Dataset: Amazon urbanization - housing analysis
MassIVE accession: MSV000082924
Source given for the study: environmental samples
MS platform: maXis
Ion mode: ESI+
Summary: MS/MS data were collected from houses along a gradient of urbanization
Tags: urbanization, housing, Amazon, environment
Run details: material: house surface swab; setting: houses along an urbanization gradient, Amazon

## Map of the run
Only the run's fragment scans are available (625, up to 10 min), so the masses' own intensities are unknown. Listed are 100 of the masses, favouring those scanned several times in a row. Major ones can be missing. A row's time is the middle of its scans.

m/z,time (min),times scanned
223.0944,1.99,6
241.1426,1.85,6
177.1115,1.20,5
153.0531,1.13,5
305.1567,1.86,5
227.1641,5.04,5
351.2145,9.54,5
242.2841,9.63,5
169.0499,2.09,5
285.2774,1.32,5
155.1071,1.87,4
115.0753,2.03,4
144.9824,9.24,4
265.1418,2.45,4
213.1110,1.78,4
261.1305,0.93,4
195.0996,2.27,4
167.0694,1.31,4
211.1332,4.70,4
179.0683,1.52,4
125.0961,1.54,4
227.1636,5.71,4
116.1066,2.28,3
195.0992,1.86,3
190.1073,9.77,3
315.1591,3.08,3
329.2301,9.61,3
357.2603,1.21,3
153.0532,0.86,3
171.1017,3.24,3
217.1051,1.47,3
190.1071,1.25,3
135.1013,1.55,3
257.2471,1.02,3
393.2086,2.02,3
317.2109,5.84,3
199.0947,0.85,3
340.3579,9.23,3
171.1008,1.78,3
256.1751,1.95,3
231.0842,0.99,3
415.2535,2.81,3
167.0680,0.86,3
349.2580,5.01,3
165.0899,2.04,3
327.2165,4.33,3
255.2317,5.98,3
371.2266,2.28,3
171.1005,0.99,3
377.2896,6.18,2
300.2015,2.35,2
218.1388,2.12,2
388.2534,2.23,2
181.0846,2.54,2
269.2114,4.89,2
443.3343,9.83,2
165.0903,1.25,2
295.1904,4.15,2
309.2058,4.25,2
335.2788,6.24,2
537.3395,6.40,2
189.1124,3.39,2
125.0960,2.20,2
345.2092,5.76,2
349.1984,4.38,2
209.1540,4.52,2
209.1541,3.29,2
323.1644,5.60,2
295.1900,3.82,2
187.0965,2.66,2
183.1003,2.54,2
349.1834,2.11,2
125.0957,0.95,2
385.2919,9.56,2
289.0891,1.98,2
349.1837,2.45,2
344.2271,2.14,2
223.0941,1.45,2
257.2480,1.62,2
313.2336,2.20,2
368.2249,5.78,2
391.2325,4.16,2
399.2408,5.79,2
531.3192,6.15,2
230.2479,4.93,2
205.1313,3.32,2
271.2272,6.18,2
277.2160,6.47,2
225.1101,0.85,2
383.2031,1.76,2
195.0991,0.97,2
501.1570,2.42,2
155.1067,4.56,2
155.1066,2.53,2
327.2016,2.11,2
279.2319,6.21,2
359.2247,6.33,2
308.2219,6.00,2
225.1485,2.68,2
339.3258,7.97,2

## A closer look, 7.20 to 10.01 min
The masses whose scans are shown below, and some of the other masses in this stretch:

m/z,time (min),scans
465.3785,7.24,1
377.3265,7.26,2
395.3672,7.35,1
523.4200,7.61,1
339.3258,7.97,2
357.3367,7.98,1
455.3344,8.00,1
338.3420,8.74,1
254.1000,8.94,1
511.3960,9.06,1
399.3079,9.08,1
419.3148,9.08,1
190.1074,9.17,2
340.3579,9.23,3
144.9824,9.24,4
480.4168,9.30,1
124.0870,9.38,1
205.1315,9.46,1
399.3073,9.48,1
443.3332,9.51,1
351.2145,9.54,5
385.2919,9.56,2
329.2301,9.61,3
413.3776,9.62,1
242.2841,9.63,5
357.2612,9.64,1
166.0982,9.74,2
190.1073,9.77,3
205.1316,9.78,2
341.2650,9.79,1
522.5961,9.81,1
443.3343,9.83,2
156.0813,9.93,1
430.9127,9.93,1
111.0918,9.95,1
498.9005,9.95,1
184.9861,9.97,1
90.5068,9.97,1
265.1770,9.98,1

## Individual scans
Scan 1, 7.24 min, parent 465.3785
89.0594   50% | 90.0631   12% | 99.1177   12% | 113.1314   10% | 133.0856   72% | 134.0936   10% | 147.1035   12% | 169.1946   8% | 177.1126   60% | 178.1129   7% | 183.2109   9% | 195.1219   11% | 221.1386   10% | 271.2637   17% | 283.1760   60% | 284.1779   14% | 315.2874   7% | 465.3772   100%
Ion C25H53O7+, likely [M+H]+ of C25H52O7; structure open.
Peaks: 99.1177 = C7H15+; 113.1314 = C8H17+; 169.1946 = C12H25+; 183.2109 = C13H27+; 195.1219 = C8H19O5+; 271.2637 = C17H35O2+; 283.1760 = C12H27O7+; 315.2874 = C19H39O3+; 465.3772 = precursor
Chance of each structure for C25H52O7 [M+H]+: CCCCCCCCCCCCCOCCOCCOCCOCCOCCOCCO (0.34); CC(C)CCCCCCCCCCOCCOCCOCCOCCOCCOCCO (0.13); something else (0.53)

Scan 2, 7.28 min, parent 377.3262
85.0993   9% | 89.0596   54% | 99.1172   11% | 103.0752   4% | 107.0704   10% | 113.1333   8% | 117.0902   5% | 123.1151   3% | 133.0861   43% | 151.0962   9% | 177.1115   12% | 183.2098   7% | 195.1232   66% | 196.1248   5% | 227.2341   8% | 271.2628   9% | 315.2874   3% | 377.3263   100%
Ion C21H45O5+, likely [M+H]+ of C21H44O5; structure open. Likely class: Organooxygen compounds.
Peaks: 99.1172 = C7H15+; 103.0752 = C5H11O2+; 107.0704 = C4H11O3+; 113.1333 = C8H17+; 117.0902 = C6H13O2+; 151.0962 = C6H15O4+; 183.2098 = C13H27+; 195.1232 = C8H19O5+; 271.2628 = C17H35O2+; 315.2874 = C19H39O3+ (C2H6O2 lost); 377.3263 = precursor
Chance of each structure for C21H44O5 [M+H]+: 2-[2-[2-(2-tridecoxyethoxy)ethoxy]ethoxy]ethanol, CCCCCCCCCCCCCOCCOCCOCCOCCO (0.43); 2-[2-[2-[2-(11-methyldodecoxy)ethoxy]ethoxy]ethoxy]ethanol, CC(C)CCCCCCCCCCOCCOCCOCCOCCO (0.05); something else (0.52)

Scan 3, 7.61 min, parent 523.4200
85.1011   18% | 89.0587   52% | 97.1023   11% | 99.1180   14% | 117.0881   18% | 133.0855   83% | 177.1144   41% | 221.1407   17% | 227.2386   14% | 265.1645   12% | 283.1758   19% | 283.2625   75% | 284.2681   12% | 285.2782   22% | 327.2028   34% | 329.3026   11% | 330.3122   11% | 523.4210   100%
Ion C28H59O8+, likely [M+H]+ of C28H58O8; structure open. Likely class: Organooxygen compounds.
Peaks: 85.1011 = C6H13+; 97.1023 = C7H13+; 99.1180 = C7H15+; 227.2386 = C15H31O+; 265.1645 = C12H25O6+; 283.1758 = C12H27O7+; 283.2625 = C18H35O2+; 285.2782 = C18H37O2+; 327.2028 = C14H31O8+; 329.3026 = C20H41O3+; 523.4210 = precursor
Chance of each structure for C28H58O8 [M+H]+: CCCCCCCCCCCCCCOCCOCCOCCOCCOCCOCCOCCO (0.45); something else (0.55)

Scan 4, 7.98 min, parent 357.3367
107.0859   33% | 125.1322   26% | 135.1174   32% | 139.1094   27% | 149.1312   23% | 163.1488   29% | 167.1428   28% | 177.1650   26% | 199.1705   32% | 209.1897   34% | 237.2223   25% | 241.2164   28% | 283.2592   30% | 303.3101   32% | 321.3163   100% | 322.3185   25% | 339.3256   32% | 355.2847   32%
Ion C22H45O3+, likely [M+H]+ of C22H44O3; structure open. Likely class: Fatty Acyls.
Peaks: 107.0859 = C8H11+; 125.1322 = C9H17+; 135.1174 = C10H15+; 149.1312 = C11H17+; 163.1488 = C12H19+; 167.1428 = C11H19O+; 177.1650 = C13H21+; 199.1705 = C12H23O2+; 241.2164 = C15H29O2+; 321.3163 = C22H41O+ (2 H2O lost); 339.3256 = C22H43O2+ (H2O lost)

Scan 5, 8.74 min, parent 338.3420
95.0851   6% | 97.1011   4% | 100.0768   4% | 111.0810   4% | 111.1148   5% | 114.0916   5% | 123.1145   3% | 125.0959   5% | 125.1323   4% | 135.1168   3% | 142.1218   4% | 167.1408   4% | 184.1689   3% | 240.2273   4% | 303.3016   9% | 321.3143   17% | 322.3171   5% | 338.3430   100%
[M+H]+ of FA 22:1 amide, C22H43NO.
Peaks: 95.0851 = C7H11+; 97.1011 = C7H13+; 100.0768 = C5H10NO+; 111.0810 = C7H11O+; 114.0916 = C6H12NO+; 125.0959 = C8H13O+; 125.1323 = C9H17+; 135.1168 = C10H15+; 142.1218 = C8H16NO+; 184.1689 = C11H22NO+; 321.3143 = C22H41O+ (NH3 lost); 338.3430 = precursor

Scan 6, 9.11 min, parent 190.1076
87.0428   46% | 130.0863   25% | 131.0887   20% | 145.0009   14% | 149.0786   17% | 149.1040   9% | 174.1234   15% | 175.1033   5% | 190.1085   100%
Best ion formula, uncertain: C8H16NO4+.
Peaks: 87.0428 = C4H7O2+; 130.0863 = C6H12NO2+ (C2H4O2 lost); 190.1085 = precursor

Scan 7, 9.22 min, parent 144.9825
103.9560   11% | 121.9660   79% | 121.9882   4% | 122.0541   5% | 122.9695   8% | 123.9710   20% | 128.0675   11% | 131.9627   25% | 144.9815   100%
Likely iron adduct ion: FeC3H7NO2+. This scan alone may not settle the call.

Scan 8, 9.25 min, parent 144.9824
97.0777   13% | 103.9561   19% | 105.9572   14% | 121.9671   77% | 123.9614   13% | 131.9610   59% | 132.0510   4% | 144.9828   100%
Likely iron adduct ion: FeC3H7NO2+.

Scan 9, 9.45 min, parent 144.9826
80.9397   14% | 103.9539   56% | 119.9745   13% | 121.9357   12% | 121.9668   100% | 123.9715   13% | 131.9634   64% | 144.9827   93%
Likely inorganic or metal-containing ion.

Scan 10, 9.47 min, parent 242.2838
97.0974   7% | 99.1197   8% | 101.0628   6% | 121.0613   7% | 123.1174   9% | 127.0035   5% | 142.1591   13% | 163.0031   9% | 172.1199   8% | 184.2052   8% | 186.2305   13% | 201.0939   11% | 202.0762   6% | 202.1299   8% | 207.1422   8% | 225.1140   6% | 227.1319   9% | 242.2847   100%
Best ion formula, uncertain: C16H36N+.

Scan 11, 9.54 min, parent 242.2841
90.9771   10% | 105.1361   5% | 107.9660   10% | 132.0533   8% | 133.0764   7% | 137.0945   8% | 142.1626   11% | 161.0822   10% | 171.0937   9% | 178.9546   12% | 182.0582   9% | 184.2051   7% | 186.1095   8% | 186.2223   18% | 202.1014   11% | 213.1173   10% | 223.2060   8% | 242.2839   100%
Best ion formula, uncertain: C16H36N+.

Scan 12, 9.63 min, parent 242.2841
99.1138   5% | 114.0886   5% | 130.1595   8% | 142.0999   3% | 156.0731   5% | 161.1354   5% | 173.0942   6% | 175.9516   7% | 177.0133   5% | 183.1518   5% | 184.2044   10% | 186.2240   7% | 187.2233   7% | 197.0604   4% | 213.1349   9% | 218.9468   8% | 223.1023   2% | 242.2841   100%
Best ion formula, uncertain: C16H36N+.

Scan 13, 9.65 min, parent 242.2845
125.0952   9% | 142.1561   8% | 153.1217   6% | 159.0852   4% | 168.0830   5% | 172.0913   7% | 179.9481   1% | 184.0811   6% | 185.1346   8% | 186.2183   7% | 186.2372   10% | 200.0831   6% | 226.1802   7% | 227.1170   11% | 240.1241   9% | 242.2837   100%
Best ion formula, uncertain: C16H36N+. This scan alone may not settle the call.

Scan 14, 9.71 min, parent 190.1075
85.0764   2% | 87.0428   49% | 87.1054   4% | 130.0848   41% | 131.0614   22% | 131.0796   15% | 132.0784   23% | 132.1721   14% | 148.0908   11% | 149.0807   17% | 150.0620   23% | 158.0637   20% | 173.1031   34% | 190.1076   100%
Best ion formula, uncertain: C8H16NO4+. This scan alone may not settle the call.

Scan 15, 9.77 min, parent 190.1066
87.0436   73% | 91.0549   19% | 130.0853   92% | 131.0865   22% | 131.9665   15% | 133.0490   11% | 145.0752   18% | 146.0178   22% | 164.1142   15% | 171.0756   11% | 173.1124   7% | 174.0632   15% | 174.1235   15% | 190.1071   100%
Best ion formula, uncertain: C8H16NO4+.
Peaks: 87.0436 = C4H7O2+; 91.0549 = C7H7+; 130.0853 = C6H12NO2+ (C2H4O2 lost); 133.0490 = C5H9O4+ (C3H7N lost); 190.1071 = precursor

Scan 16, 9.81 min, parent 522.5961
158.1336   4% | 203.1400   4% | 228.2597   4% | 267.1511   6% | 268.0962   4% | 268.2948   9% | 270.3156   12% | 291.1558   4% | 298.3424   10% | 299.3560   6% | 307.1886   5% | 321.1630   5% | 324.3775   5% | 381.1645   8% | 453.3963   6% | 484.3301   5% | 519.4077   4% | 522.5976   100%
Best ion formula, uncertain: C36H76N+.

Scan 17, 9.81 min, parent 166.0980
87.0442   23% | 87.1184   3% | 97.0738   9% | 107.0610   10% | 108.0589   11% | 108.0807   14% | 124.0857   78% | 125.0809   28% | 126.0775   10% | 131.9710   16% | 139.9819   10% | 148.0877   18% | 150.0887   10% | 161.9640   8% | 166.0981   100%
Ion C8H12N3O+, likely [M+H]+ of C8H11N3O; structure open.
Peaks: 107.0610 = C6H7N2+ (C2H5NO lost); 108.0807 = C7H10N+ (CH2N2O lost); 124.0857 = C6H10N3+ (C2H2O lost); 148.0877 = C8H10N3+ (H2O lost); 166.0981 = precursor
Chance of each structure for C8H11N3O [M+H]+: N-(2,5-dimethylpyrimidin-4-yl)acetamide, CC(=O)Nc1nc(C)ncc1C (in silico) (0.07); N-(4,6-dimethylpyrimidin-2-yl)acetamide, CC(=O)Nc1nc(C)cc(C)n1 (0.05); something else (0.88)

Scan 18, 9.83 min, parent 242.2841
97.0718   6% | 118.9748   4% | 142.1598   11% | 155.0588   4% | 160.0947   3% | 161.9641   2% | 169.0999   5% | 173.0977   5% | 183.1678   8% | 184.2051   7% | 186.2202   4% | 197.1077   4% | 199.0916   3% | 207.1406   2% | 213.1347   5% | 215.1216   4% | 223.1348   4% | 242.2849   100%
Best ion formula, uncertain: C16H36N+.

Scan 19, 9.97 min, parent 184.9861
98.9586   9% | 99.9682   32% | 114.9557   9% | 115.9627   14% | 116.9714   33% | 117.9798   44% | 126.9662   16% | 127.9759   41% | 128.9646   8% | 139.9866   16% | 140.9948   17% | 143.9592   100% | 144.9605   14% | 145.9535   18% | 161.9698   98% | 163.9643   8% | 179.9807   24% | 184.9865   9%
Likely inorganic or metal-containing ion.

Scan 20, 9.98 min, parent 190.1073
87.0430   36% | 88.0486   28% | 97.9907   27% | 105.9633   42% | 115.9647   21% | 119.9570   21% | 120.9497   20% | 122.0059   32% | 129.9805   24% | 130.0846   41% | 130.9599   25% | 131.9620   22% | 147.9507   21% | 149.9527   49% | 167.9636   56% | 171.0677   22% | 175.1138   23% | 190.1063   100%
Best ion formula, uncertain: C8H16NO4+. This scan alone may not settle the call. Much of the strong signal is not assigned to this ion.

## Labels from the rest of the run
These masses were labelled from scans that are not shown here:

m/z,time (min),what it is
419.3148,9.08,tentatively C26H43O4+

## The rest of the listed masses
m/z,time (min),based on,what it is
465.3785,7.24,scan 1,probably C25H52O7 [M+H]+
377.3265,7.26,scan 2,probably C21H44O5 [M+H]+
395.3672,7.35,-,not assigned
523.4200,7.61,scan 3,probably C28H58O8 [M+H]+
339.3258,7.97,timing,probably [M+H-H2O]+ of the molecule that gives 357.3367 (C22H44O3)
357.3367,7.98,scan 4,probably C22H44O3 [M+H]+
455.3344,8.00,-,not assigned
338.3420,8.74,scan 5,"FA 22:1 amide, C22H43NO [M+H]+, usually a lab contaminant"
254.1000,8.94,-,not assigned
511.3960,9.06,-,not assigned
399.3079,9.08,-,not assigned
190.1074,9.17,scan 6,tentatively C8H16NO4+
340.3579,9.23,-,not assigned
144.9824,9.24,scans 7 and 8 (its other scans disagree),probably an iron adduct ion
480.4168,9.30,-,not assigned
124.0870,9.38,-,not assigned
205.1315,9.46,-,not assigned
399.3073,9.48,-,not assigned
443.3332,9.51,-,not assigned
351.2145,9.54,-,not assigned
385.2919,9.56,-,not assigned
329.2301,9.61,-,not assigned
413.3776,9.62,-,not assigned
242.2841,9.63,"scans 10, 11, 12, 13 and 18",tentatively C16H36N+
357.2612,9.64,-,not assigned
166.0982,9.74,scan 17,probably C8H11N3O [M+H]+
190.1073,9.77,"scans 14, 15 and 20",tentatively C8H16NO4+
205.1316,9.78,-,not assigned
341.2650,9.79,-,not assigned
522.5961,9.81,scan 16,tentatively C36H76N+
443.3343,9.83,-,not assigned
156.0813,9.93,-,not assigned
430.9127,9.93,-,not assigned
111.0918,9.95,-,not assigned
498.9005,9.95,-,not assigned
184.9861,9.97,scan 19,probably an inorganic or metal-containing ion
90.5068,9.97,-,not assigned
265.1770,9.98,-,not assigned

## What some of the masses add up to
- At 7.98 min, 2 masses probably come from one molecule, C22H44O3: 357.3367 [M+H]+ and 339.3258 [M+H-H2O]+.